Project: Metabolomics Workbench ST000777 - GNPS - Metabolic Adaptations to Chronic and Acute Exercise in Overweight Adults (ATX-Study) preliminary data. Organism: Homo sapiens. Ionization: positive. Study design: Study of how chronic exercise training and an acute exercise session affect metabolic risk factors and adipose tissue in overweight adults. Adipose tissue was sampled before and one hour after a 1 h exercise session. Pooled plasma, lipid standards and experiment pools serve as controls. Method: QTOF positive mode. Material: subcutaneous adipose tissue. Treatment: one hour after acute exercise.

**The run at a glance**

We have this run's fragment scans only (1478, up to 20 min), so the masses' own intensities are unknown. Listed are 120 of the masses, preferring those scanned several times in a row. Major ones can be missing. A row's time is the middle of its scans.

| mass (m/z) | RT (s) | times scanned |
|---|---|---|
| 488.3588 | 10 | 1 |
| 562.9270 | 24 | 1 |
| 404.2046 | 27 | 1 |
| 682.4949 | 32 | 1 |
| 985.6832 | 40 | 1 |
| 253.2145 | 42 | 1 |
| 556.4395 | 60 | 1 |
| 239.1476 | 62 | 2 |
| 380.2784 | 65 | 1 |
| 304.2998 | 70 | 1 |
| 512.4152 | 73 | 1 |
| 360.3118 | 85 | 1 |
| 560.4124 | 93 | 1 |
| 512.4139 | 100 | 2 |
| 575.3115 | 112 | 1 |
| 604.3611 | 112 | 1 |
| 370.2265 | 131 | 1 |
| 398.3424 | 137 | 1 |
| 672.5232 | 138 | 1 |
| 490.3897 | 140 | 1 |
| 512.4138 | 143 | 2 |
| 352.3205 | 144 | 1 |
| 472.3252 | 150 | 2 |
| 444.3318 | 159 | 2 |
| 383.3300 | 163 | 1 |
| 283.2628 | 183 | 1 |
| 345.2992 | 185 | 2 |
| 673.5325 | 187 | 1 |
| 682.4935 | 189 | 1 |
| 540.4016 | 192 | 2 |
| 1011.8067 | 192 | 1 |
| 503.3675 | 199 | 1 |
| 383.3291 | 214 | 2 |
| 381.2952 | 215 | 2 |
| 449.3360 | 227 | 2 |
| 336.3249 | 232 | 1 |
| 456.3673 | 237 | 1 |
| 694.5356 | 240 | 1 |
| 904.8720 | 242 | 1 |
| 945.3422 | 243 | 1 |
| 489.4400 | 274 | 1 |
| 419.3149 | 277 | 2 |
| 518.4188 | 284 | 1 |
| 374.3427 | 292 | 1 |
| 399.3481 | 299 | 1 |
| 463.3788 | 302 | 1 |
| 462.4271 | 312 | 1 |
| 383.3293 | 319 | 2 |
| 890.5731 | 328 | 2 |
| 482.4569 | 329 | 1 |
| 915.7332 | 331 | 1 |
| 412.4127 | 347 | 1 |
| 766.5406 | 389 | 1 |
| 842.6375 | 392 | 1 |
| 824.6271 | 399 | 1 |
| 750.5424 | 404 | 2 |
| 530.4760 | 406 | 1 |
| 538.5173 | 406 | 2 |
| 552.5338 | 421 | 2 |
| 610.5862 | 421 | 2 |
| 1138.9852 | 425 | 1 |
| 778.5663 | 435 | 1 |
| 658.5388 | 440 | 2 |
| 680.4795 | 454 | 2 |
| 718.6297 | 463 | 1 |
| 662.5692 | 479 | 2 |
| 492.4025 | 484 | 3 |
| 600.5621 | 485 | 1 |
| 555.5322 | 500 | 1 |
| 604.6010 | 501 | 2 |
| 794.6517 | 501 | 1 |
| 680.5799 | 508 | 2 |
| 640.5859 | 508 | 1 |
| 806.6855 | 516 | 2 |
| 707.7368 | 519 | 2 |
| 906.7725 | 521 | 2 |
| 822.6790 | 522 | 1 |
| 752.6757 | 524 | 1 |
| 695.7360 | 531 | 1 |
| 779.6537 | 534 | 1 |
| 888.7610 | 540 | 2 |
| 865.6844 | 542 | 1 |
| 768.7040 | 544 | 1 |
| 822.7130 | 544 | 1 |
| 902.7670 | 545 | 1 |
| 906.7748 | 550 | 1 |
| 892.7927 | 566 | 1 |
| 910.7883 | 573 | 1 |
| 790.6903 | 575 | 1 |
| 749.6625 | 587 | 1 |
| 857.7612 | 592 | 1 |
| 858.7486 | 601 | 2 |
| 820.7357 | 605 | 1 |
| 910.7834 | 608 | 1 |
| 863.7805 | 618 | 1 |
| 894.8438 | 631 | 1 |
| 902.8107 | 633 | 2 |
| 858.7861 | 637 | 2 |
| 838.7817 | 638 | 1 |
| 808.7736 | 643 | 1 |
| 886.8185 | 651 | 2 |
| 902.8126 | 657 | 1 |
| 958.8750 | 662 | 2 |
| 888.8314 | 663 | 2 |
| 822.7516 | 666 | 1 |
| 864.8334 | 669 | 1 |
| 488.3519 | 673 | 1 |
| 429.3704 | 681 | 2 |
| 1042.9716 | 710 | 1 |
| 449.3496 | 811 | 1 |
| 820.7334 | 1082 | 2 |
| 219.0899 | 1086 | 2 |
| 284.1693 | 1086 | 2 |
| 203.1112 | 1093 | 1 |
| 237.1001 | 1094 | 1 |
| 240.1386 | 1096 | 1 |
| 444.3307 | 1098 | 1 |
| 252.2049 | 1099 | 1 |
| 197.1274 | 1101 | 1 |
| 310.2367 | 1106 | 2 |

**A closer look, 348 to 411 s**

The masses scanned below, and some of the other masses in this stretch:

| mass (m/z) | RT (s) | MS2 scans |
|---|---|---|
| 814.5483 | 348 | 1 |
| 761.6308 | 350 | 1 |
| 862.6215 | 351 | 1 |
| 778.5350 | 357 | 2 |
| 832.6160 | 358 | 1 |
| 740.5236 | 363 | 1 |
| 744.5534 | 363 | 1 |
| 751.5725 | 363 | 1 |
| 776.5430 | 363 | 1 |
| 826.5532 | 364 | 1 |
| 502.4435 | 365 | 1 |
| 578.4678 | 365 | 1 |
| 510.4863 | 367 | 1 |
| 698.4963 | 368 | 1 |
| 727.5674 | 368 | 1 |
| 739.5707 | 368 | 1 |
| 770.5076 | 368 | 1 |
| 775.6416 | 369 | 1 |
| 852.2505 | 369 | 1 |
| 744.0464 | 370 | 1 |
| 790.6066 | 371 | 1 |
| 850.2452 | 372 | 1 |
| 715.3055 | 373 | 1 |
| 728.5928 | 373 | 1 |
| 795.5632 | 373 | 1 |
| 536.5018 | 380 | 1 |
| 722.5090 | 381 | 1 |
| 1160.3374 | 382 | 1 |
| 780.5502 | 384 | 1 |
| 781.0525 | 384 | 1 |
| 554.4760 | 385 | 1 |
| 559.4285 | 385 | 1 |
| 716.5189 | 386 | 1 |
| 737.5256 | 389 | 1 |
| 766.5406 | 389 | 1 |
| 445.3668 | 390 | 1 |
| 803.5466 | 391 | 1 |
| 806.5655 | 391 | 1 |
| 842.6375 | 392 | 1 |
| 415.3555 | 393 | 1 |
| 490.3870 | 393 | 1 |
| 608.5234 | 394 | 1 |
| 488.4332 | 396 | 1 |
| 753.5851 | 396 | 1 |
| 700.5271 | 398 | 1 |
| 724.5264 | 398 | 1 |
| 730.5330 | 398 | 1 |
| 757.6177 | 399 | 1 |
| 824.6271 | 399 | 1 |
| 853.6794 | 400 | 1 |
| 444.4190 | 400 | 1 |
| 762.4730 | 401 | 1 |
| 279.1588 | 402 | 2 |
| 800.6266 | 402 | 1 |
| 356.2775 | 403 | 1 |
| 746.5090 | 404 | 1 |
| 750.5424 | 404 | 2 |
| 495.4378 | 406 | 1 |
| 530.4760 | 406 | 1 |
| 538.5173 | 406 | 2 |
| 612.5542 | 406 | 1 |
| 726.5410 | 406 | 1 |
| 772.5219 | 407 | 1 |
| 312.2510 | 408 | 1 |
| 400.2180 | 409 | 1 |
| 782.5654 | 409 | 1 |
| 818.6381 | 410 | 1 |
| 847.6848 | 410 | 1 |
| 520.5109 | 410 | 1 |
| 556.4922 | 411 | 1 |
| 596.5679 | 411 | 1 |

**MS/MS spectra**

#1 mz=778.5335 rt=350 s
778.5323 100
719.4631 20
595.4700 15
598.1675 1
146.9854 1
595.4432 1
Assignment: Precursor loses C3H9N to 719.4631. Likely the lipid PC 34:3 (C42H78NO8P, [M+Na]+). (p = 0.82)

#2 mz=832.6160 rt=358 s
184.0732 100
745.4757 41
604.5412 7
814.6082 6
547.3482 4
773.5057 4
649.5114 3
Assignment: Level 4: C49H87NO7P+.

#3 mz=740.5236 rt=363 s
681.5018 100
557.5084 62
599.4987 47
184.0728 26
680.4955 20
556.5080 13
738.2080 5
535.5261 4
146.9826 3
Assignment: Composition C41H75NO8P+; not identified further. (p = 0.99)

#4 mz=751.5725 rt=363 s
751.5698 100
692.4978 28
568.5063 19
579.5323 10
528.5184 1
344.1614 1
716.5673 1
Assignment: A weak lead: SM 36:2;O2, C41H81N2O6P, [M+Na]+. This scan alone may not settle the call. (p = 0.64)

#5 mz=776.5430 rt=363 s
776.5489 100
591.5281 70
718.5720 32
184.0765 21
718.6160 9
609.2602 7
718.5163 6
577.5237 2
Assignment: Likely formula C41H78NO10P ([M+H]+, ion C41H79NO10P+). (p = 0.85) Class: Glycerophospholipids.

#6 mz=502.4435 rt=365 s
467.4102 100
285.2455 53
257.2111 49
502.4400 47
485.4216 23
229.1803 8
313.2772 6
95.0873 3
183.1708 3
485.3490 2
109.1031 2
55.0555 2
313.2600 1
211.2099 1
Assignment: Likely formula C29H56O5 ([M+NH4]+, ion C29H60NO5+). (p = 0.99) Class: Glycerolipids.

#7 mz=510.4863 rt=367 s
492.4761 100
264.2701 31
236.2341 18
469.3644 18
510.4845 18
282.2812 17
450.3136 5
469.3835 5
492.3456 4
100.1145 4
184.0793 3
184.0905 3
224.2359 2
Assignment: Fragments are those of a ceramide. Mass fits Cer 18:1;O2/14:0, C32H63NO3, as [M+H]+. Double-bond positions are not determined.

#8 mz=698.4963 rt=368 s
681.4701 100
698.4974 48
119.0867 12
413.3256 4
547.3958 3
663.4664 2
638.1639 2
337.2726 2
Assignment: Tentative composition C42H68NO7+. (p = 0.58).
Ranked candidates for C42H64O7 [M+NH4]+:
CCCCCCCCCCCCCCCCCC(=O)OCC(O)C1OC(c2ccc(C)c(C)c2)OC2COC(c3ccc(C)c(C)c3)OC21 (0.14)
none of these (0.86)

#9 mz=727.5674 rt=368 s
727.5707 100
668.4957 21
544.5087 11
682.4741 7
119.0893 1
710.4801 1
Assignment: Precursor loses C3H9N to 668.4957. Likely the lipid SM 34:0;O2 (C39H81N2O6P, [M+Na]+). This scan alone may not settle the call. (p = 0.73)

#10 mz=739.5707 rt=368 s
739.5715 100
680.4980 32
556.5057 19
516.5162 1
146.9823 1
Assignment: Likely formula C40H81N2O6P ([M+Na]+, ion C40H81N2NaO6P+). (p = 0.96) Class: Sphingolipids.

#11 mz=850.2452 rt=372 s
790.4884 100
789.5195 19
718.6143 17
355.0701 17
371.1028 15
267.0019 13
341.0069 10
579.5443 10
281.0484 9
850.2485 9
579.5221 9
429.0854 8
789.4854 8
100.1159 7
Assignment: Likely siloxane background ion. This scan alone may not settle the call. (p = 0.93)

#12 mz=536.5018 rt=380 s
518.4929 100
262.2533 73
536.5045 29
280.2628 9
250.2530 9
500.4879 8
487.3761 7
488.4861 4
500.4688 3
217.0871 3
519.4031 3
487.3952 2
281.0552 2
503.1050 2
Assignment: Likely formula C34H65NO3 ([M+H]+, ion C34H66NO3+). (p = 0.99) Class: Sphingolipids.

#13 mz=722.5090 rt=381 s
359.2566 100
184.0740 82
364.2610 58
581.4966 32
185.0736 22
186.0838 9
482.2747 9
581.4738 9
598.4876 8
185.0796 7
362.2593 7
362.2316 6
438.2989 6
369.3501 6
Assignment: Composition C41H73NO7P+; not identified further. (p = 1.00) Class: Glycerophospholipids.

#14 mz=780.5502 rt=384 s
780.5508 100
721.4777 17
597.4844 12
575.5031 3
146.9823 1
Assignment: Precursor loses C3H9N to 721.4777. Likely formula C42H80NO8P ([M+Na]+, ion C42H80NNaO8P+). This scan alone may not settle the call. (p = 0.73)

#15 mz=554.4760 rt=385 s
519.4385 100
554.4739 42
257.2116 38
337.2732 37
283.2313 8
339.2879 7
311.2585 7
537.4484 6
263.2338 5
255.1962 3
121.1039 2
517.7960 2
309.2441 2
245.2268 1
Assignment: Fragment formulas: 519.4385 C33H59O4+, 339.2879 C21H39O3+, 337.2732 C21H37O3+, 257.2116 C15H29O3+. Level 3: DG 12:0_18:2 | C33H60O5 | [M+NH4]+.

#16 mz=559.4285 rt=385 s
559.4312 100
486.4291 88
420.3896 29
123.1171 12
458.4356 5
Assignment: Tentative composition C33H60NaO5+.

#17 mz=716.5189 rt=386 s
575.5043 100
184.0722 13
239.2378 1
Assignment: Composition C39H75NO8P+; not identified further. (p = 1.00)

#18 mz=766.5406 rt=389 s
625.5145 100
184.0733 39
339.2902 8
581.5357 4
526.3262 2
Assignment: Fragments: 339.2902 C21H39O3+, 184.0733 C5H15NO4P+. Composition C43H77NO8P+; not identified further.

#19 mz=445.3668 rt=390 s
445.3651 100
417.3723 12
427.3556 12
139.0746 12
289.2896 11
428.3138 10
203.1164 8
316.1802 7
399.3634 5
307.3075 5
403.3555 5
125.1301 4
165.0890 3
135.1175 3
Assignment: Precursor loses CO to 417.3723, CH2O2 to 399.3634. Peaks explained: 427.3556 C29H47O2+, 417.3723 C28H49O2+, 139.0746 C8H11O2+. Tentative composition C29H49O3+.

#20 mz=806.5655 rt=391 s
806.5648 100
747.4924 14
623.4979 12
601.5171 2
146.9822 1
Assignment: Precursor loses C3H9N to 747.4924. Tentative composition C46H81NO8P+. (p = 0.78)

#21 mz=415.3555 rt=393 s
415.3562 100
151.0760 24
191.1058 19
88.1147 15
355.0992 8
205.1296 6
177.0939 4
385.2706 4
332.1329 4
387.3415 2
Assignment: Tentative composition C28H47O2+. This scan alone may not settle the call. (p = 0.73).
Ranked candidates for C28H46O2 [M+H]+:
CC(C)=CCCC(C)CCCC(C)CCCC1(C)CCc2cc(O)c(C)c(C)c2O1 (0.10)
CC(C)=CCCC(C)CCCC(C)CCCC1(C)CCc2c(C)c(O)cc(C)c2O1 (0.04)
none of these (0.86)

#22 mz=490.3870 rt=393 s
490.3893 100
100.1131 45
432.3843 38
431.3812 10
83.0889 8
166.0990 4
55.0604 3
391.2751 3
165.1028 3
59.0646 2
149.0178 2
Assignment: Likely formula C30H51NO4 ([M+H]+, ion C30H52NO4+). (p = 0.74) Class: Steroids and steroid derivatives. This scan alone may not settle the call.

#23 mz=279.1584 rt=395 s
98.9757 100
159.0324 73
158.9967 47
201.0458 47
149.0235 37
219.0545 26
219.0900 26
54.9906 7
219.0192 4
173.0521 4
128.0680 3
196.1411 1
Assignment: Probably not a sample metabolite as such: calcium adduct ion, CaC10H27N2O4+. (p = 0.73)

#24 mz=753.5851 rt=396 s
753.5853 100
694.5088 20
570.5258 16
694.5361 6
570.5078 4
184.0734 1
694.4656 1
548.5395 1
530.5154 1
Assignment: Composition C41H83N2NaO6P+; not identified further.

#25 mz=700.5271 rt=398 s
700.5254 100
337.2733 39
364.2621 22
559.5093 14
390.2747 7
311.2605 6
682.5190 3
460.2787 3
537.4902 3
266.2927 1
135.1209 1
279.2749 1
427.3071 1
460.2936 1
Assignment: Precursor loses C2H8NO4P to 559.5093. A weak lead: PE O-34:3, C39H74NO7P, [M+H]+. (p = 0.56)

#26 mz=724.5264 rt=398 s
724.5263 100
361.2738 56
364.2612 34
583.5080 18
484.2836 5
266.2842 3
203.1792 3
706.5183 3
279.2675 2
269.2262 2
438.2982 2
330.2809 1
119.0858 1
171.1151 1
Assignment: Precursor loses C2H8NO4P to 583.5080. Fragments: 583.5080 C39H67O3+, 484.2836 C25H43NO6P+, 364.2612 C18H39NO4P+, 361.2738 C23H37O3+. A weak lead: PE O-36:5, C41H74NO7P, [M+H]+. (p = 0.59)

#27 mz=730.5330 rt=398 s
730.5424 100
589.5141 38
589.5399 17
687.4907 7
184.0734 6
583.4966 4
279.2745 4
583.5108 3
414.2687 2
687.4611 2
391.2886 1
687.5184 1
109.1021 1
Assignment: Composition C40H77NO8P+; not identified further. (p = 1.00)

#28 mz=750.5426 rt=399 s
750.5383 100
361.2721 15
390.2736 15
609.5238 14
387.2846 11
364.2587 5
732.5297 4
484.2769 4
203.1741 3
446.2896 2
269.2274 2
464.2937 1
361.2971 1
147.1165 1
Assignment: Small ions: 147.1165 C11H15+. No formula scored well. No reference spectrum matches.

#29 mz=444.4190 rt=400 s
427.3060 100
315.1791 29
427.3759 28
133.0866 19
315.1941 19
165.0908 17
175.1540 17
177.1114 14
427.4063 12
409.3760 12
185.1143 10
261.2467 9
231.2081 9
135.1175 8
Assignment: Small ions: 135.1175 C10H15+, 133.0866 C6H13O3+. No formula scored well. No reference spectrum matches.

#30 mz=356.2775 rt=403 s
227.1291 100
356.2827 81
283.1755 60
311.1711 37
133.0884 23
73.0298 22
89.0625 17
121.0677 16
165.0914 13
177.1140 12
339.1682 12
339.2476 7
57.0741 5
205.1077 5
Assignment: Peaks explained: 227.1291 C12H19O4+, 165.0914 C10H13O2+. Composition C20H38NO4+; not identified further.

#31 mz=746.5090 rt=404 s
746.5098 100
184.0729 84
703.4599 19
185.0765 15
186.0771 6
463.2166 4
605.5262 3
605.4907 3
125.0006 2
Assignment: Tentative composition C41H74NNaO7P+. Another ion of the same compound would help confirm this. (p = 0.65)

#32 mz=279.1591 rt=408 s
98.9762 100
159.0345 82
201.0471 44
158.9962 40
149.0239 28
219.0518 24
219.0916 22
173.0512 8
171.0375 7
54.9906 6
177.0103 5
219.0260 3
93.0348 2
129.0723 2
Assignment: Probably not a sample metabolite as such: calcium adduct ion, CaC10H27N2O4+. (p = 0.73)

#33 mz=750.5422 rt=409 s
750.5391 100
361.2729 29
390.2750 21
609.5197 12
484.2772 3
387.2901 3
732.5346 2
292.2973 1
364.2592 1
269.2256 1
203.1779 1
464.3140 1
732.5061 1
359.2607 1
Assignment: Likely formula C43H76NO7P ([M+H]+, ion C43H77NO7P+). (p = 0.99) Class: Glycerophospholipids.

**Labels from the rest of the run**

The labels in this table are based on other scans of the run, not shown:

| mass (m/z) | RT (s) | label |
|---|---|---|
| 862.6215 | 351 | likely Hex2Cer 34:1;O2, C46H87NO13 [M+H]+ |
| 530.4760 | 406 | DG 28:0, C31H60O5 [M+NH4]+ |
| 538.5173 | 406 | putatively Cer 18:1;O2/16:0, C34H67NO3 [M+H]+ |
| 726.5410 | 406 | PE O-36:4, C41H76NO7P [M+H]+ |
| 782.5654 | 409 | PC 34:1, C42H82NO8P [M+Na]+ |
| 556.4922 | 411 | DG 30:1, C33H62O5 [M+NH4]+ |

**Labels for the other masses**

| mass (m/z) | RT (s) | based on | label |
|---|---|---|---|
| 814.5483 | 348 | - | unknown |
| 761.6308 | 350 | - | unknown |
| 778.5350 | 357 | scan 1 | likely PC 34:3, C42H78NO8P [M+Na]+ |
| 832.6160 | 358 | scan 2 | C49H87NO7P+ |
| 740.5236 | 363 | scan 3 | C41H75NO8P+ |
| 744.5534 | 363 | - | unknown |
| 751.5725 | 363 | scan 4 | tentatively SM 36:2;O2, C41H81N2O6P [M+Na]+ |
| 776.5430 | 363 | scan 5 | probably C41H78NO10P [M+H]+ |
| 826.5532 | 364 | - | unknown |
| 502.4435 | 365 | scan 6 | probably C29H56O5 [M+NH4]+ |
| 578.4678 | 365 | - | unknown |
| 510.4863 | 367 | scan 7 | Cer 18:1;O2/14:0, C32H63NO3 [M+H]+ |
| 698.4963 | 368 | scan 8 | tentatively C42H68NO7+ |
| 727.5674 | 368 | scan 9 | likely SM 34:0;O2, C39H81N2O6P [M+Na]+ |
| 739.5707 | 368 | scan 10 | probably C40H81N2O6P [M+Na]+ |
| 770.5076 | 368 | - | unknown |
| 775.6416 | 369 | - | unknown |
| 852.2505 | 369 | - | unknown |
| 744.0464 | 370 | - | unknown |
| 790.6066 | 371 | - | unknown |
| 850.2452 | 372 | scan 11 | probably a siloxane background ion |
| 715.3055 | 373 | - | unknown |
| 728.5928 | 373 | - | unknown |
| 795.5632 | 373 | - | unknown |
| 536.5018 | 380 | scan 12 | probably C34H65NO3 [M+H]+ |
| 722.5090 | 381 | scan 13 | C41H73NO7P+ |
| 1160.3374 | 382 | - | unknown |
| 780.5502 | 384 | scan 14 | probably C42H80NO8P [M+Na]+ |
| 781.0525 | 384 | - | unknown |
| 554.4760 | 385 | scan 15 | DG 12:0_18:2, C33H60O5 [M+NH4]+ |
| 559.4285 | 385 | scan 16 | tentatively C33H60NaO5+ |
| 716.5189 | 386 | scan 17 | C39H75NO8P+ |
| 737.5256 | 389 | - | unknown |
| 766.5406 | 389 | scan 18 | probably C43H77NO8P+ |
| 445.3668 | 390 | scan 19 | tentatively C29H49O3+ |
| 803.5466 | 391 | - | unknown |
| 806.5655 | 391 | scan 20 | tentatively C46H81NO8P+ |
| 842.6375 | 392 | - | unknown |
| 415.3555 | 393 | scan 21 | tentatively C28H47O2+ |
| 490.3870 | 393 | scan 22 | probably C30H51NO4 [M+H]+ |
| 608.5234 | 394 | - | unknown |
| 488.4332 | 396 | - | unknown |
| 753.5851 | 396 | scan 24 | probably C41H83N2NaO6P+ |
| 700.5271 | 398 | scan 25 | tentatively PE O-34:3, C39H74NO7P [M+H]+ |
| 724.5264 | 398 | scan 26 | tentatively PE O-36:5, C41H74NO7P [M+H]+ |
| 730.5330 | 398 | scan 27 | C40H77NO8P+ |
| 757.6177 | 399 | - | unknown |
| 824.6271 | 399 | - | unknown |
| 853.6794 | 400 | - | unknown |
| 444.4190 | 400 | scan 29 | unknown |
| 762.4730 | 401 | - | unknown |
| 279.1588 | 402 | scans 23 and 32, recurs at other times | probably a calcium adduct ion (perhaps background, or a peak's tail) |
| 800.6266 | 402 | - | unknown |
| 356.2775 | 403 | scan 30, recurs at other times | probably C20H38NO4+ (perhaps background, or a peak's tail) |
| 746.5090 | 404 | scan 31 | tentatively C41H74NNaO7P+ |
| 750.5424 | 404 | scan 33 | probably C43H76NO7P [M+H]+ |
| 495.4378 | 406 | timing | probably [M+H-H2O]+ of the molecule that gives 530.4760 (DG 28:0) |
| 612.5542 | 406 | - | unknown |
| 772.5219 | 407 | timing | probably [M+Na]+ of the molecule that gives 750.5424 (C43H76NO7P) |
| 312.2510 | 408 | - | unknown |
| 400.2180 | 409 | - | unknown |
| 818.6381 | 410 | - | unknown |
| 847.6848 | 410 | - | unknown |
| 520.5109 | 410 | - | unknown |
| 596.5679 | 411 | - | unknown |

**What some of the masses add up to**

- At 404 s, 2 masses probably come from one molecule, C43H76NO7P: 750.5424 [M+H]+ and 772.5219 [M+Na]+.
- At 406 s, 2 masses probably come from one molecule, DG 28:0 (C31H60O5): 530.4760 [M+NH4]+ and 495.4378 [M+H-H2O]+.